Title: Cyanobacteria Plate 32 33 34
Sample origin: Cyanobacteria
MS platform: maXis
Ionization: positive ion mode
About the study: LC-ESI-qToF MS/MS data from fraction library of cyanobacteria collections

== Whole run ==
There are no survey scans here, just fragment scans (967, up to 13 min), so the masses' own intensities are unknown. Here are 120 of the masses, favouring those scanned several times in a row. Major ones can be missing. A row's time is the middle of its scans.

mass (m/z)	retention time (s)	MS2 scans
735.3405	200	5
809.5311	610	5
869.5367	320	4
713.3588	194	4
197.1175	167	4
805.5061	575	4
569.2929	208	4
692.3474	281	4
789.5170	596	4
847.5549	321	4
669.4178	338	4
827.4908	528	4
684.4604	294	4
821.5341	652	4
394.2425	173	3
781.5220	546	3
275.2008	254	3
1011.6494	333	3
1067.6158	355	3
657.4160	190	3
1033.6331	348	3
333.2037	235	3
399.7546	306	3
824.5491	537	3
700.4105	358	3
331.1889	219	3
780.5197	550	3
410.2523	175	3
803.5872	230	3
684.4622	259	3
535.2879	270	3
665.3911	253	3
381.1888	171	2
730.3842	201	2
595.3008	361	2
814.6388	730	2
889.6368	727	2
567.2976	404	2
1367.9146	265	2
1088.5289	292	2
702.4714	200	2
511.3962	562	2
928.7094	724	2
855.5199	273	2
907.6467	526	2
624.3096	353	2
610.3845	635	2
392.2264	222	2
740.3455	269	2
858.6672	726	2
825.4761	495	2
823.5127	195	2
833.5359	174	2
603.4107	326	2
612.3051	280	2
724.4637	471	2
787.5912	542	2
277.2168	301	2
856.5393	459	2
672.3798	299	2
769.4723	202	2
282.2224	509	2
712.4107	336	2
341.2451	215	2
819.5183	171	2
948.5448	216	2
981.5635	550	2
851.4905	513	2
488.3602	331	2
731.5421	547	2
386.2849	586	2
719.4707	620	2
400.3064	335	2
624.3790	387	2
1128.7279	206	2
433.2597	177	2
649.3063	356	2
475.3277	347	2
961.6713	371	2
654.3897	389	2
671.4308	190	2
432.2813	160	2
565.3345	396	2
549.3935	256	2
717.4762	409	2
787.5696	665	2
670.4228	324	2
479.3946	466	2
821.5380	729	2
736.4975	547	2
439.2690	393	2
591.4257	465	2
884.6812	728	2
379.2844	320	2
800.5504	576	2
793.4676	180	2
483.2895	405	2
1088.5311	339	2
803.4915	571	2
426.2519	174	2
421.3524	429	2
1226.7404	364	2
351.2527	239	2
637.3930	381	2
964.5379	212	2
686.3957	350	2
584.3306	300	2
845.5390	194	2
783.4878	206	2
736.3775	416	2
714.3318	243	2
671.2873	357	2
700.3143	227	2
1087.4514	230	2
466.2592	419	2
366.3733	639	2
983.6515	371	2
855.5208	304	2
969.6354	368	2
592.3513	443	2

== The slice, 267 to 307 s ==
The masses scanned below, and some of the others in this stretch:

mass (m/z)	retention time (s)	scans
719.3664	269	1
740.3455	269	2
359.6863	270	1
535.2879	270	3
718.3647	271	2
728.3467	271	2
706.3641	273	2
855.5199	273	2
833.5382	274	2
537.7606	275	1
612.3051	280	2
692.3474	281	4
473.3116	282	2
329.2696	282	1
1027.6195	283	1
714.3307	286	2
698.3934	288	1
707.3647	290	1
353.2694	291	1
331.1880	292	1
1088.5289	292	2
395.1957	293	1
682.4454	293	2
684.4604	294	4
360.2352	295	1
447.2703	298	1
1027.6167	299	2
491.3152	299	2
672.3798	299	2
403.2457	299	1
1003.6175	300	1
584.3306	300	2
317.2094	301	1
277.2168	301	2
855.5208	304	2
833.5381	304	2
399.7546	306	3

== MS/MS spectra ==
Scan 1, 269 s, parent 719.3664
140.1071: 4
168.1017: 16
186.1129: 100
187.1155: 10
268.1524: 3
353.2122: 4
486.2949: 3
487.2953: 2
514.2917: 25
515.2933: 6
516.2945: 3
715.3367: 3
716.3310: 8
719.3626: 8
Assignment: Tentative composition C39H51N4O9+. Confidence 0.68. Likely class: Peptidomimetics.
Peak assignments:
719.3626 C39H51N4O9+ (precursor)
186.1129 C9H16NO3+
168.1017 C9H14NO2+

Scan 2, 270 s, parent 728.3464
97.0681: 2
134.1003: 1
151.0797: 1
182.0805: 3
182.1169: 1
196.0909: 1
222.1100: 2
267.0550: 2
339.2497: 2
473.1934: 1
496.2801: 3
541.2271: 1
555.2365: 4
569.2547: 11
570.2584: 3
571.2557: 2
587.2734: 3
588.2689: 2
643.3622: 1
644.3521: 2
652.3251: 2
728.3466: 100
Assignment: Tentative composition C41H47N5NaO6+. This scan alone may not settle the call. Confidence 0.63.
Peak assignments:
728.3466 C41H47N5NaO6+ (precursor)
644.3521 C41H46N3O4+
588.2689 C36H39NNaO5+
222.1100 C10H17NNaO3+
182.1169 C10H16NO2+
182.0805 C9H12NO3+

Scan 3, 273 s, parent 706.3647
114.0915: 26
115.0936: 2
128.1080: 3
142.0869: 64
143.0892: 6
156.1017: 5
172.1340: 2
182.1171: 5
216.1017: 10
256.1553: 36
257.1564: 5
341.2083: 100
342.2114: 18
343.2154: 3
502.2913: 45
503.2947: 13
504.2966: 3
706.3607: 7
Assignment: Tentative composition C41H48N5O6+. Another ion of the same compound would help confirm this. Confidence 0.51.
Peak assignments:
706.3607 C41H48N5O6+ (precursor)
502.2913 C27H40N3O6+
341.2083 C17H29N2O5+
216.1017 C13H14NO2+
182.1171 C10H16NO2+
156.1017 C8H14NO2+
142.0869 C7H12NO2+
114.0915 C6H12NO+

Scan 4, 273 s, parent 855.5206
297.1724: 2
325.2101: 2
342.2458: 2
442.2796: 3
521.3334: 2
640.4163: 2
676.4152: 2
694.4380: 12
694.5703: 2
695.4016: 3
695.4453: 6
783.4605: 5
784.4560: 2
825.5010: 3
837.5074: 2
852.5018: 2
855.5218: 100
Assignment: Likely formula C43H72N6O10 ([M+Na]+, ion C43H72N6NaO10+). Another ion of the same compound would help confirm this. Confidence 0.75.
Peak assignments:
855.5218 C43H72N6NaO10+ (precursor)
837.5074 C43H70N6NaO9+
784.4560 C40H65N4NaO10+•
342.2458 C14H33N5NaO3+

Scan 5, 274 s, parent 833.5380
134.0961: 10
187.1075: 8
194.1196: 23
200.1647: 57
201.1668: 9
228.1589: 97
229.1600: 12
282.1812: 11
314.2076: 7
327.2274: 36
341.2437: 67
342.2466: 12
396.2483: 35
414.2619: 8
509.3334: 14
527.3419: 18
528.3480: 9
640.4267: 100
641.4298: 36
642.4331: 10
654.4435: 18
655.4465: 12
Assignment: Elutes with scan 4, and the two masses fit one molecule, C43H72N6O10, as [M+Na]+ there and [M+H]+ here. The ion is then C43H73N6O10+.
Peak assignments:
640.4267 C32H58N5O8+
396.2483 C20H34N3O5+
314.2076 C15H28N3O4+
282.1812 C14H24N3O3+
228.1589 C12H22NO3+
200.1647 C11H22NO2+
187.1075 C8H15N2O3+
134.0961 C9H12N+

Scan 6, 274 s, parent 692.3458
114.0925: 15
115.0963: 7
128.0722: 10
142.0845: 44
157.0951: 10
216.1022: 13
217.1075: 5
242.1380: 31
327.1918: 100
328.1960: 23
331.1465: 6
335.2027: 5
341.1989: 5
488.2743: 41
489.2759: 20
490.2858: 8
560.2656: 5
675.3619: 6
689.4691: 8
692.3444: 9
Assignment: Tentative composition C37H50N5O6S+. Another ion of the same compound would help confirm this. Confidence 0.54.
Peak assignments:
692.3444 C37H50N5O6S+ (precursor)
327.1918 C16H27N2O5+
242.1380 C12H20NO4+
216.1022 C13H14NO2+

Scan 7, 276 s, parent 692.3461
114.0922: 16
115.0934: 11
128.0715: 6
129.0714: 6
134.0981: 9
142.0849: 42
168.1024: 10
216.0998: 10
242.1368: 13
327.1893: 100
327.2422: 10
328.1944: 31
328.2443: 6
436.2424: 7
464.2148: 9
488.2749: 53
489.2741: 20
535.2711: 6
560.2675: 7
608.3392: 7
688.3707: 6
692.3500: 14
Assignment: Fragments with one fitting formula: 128.0715 C6H10NO2+, 114.0922 C6H12NO+.

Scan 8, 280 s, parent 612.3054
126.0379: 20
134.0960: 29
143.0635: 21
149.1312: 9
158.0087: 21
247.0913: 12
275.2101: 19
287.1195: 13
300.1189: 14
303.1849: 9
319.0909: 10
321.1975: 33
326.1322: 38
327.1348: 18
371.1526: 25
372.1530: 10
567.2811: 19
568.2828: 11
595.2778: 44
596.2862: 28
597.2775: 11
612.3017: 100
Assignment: Neutral losses: NH3 to 595.2778, CH3NO to 567.2811. Fragments with one fitting formula: 134.0960 C9H12N+.

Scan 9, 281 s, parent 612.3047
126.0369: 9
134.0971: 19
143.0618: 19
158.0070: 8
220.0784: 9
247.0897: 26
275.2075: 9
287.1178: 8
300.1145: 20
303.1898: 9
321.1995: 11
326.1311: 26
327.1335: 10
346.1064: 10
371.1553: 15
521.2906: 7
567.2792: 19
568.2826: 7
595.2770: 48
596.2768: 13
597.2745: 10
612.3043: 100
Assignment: Neutral losses: NH3 to 595.2770. Fragments with one fitting formula: 134.0971 C9H12N+.

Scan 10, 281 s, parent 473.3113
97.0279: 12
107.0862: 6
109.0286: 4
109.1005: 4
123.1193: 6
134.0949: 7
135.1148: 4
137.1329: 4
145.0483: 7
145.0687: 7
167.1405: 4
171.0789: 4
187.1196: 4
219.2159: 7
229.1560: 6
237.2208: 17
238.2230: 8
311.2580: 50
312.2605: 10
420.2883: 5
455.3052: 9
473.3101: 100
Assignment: Tentative composition C25H45O8+. Confidence 0.85.
Peak assignments:
473.3101 C25H45O8+ (precursor)
311.2580 C19H35O3+
237.2208 C16H29O+
145.0483 C6H9O4+
137.1329 C10H17+
109.1005 C8H13+
109.0286 C6H5O2+
107.0862 C8H11+
97.0279 C5H5O2+

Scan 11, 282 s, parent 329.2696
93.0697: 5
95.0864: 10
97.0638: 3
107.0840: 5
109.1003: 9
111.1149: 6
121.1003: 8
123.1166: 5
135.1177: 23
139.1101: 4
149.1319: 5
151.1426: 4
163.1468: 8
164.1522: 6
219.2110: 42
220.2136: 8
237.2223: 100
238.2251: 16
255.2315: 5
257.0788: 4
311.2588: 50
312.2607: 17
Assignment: The ion is C19H37O4+. Confidence 1.00.
Peak assignments:
311.2588 C19H35O3+
255.2315 C16H31O2+
237.2223 C16H29O+
219.2110 C16H27+
149.1319 C11H17+
135.1177 C10H15+
123.1166 C9H15+
121.1003 C9H13+
109.1003 C8H13+
95.0864 C7H11+
93.0697 C7H9+

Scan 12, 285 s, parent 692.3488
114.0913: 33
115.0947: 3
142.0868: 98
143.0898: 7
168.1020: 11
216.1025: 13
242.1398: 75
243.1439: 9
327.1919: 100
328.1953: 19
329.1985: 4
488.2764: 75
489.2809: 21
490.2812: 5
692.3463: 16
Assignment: Likely formula C37H49N5O6S ([M+H]+, ion C37H50N5O6S+). Another ion of the same compound would help confirm this. Confidence 0.72.
Peak assignments:
692.3463 C37H50N5O6S+ (precursor)
327.1919 C16H27N2O5+
216.1025 C13H14NO2+
168.1020 C9H14NO2+
142.0868 C7H12NO2+
114.0913 C6H12NO+

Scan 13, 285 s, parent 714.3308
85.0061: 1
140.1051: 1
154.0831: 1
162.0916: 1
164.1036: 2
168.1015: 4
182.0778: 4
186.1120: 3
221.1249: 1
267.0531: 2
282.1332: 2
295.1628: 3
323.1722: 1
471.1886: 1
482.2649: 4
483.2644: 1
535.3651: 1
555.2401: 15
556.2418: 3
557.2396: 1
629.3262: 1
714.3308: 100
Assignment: Likely formula C37H49N5O6S ([M+Na]+, ion C37H49N5NaO6S+). Confidence 0.73.
Peak assignments:
714.3308 C37H49N5NaO6S+ (precursor)
186.1120 C9H16NO3+
168.1015 C9H14NO2+
162.0916 C10H12NO+
140.1051 C6H15NNaO+

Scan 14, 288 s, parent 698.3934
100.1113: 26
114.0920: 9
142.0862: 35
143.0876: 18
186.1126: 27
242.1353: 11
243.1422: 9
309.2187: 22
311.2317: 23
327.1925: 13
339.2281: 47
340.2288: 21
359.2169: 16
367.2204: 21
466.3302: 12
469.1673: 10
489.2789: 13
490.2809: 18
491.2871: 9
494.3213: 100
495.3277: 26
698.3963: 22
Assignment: Fragments with one fitting formula: 114.0920 C6H12NO+, 100.1113 C6H14N+.

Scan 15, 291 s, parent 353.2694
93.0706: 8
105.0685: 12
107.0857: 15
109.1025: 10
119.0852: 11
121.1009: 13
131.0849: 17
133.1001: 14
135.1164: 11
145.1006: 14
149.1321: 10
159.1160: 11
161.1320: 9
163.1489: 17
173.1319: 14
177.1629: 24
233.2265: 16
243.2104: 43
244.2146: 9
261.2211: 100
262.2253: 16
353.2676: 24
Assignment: The ion is C21H37O4+. Confidence 0.99.
Peak assignments:
353.2676 C21H37O4+ (precursor)
261.2211 C18H29O+
243.2104 C18H27+
233.2265 C17H29+
177.1629 C13H21+
173.1319 C13H17+
163.1489 C12H19+
161.1320 C12H17+
159.1160 C12H15+
149.1321 C11H17+
145.1006 C11H13+
135.1164 C10H15+
133.1001 C10H13+
131.0849 C10H11+
121.1009 C9H13+
119.0852 C9H11+
107.0857 C8H11+
93.0706 C7H9+

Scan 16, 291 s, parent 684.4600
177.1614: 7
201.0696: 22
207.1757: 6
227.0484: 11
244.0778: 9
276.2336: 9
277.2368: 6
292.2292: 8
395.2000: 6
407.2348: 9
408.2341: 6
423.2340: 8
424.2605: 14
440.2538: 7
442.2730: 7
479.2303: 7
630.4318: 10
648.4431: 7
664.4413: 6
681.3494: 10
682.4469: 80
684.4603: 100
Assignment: Tentative composition C37H67NO8P+.

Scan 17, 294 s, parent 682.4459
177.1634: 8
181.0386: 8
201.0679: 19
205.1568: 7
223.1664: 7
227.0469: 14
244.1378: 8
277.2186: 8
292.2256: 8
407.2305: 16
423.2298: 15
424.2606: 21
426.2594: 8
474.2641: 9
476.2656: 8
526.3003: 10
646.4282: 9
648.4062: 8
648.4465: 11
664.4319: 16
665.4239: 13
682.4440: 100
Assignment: Neutral losses: H2O to 664.4319.

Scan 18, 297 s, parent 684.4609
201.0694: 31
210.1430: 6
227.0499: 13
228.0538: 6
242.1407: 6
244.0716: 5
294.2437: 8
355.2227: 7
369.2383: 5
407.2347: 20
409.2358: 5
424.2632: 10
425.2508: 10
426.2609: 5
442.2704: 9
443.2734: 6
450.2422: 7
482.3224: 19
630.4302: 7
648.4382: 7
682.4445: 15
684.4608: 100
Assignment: Neutral losses: 2 H2O to 648.4382, 3 H2O to 630.4302.

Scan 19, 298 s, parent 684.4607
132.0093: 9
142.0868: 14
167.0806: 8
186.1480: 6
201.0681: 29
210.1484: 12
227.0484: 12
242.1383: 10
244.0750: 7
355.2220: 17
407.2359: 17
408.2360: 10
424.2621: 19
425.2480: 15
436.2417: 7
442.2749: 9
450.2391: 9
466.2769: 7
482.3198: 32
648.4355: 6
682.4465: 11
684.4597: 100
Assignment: Neutral losses: 2 H2O to 648.4355. Fragments with one fitting formula: 142.0868 C7H12NO2+.

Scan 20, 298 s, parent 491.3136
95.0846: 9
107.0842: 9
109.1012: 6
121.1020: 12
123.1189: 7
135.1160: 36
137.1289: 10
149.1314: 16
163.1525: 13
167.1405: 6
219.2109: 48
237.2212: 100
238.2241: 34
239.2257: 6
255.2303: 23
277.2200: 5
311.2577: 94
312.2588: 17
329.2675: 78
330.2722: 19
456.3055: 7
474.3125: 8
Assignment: Fragments with one fitting formula: 135.1160 C10H15+, 121.1020 C9H13+, 109.1012 C8H13+.

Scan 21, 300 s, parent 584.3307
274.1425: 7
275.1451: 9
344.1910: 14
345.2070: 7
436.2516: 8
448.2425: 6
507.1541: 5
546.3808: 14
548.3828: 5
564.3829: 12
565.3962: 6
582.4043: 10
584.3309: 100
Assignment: Tentative composition C30H47N3NaO7+. This scan alone may not settle the call.

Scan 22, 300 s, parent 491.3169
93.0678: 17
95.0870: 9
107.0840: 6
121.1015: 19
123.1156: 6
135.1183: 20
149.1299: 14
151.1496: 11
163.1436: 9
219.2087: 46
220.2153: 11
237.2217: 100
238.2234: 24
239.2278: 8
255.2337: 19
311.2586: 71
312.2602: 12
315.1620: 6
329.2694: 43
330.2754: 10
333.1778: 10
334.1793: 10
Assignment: Fragments with one fitting formula: 163.1436 C7H19N2O2+, 121.1015 C9H13+.

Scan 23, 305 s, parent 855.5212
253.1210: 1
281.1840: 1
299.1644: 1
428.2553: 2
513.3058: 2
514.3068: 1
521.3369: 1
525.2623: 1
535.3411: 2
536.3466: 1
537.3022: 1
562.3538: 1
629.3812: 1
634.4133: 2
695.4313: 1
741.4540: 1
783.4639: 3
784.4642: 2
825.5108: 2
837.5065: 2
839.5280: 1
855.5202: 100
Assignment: Neutral losses: H2O to 837.5065, CH2O to 825.5108.

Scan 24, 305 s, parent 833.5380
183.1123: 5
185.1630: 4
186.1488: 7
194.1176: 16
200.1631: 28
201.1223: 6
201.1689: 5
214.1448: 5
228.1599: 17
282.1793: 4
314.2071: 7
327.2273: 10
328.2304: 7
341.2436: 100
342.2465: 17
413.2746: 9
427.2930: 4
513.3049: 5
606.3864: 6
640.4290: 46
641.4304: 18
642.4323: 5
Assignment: Tentative composition C43H73N6O10+. This scan alone may not settle the call. Confidence 0.71.
Peak assignments:
606.3864 C31H52N5O7+
314.2071 C15H28N3O4+
228.1599 C12H22NO3+
214.1448 C11H20NO3+
201.1223 C9H17N2O3+
194.1176 C11H16NO2+
186.1488 C10H20NO2+
183.1123 C9H15N2O2+

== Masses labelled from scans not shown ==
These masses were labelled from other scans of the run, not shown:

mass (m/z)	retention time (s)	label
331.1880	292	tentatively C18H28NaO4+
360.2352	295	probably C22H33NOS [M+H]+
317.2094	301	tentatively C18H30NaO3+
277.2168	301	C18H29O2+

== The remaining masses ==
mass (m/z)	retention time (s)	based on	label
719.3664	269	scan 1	tentatively C39H51N4O9+
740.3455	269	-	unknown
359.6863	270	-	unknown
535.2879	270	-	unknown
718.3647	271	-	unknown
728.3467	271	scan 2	tentatively C41H47N5NaO6+
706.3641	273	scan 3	tentatively C41H48N5O6+
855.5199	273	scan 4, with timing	probably [M+Na]+ of the molecule that gives 833.5382 (C43H72N6O10)
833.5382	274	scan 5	probably C43H72N6O10 [M+H]+
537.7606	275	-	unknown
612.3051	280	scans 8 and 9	unknown
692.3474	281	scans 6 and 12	probably C37H49N5O6S [M+H]+
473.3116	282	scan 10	tentatively C25H45O8+
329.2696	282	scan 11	C19H37O4+
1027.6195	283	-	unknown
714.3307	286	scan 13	probably C37H49N5O6S [M+Na]+
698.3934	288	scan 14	unknown
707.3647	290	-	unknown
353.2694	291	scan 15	C21H37O4+
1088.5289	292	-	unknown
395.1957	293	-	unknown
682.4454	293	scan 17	unknown
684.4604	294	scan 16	tentatively C37H67NO8P+
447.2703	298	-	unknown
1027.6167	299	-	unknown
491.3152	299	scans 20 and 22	unknown
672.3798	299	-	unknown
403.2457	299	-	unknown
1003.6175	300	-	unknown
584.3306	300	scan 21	tentatively C30H47N3NaO7+
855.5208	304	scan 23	unknown
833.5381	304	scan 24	tentatively C43H73N6O10+
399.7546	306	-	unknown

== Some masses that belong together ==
- At 274 s, 2 masses probably come from one molecule, C43H72N6O10: 833.5382 [M+H]+ and 855.5199 [M+Na]+.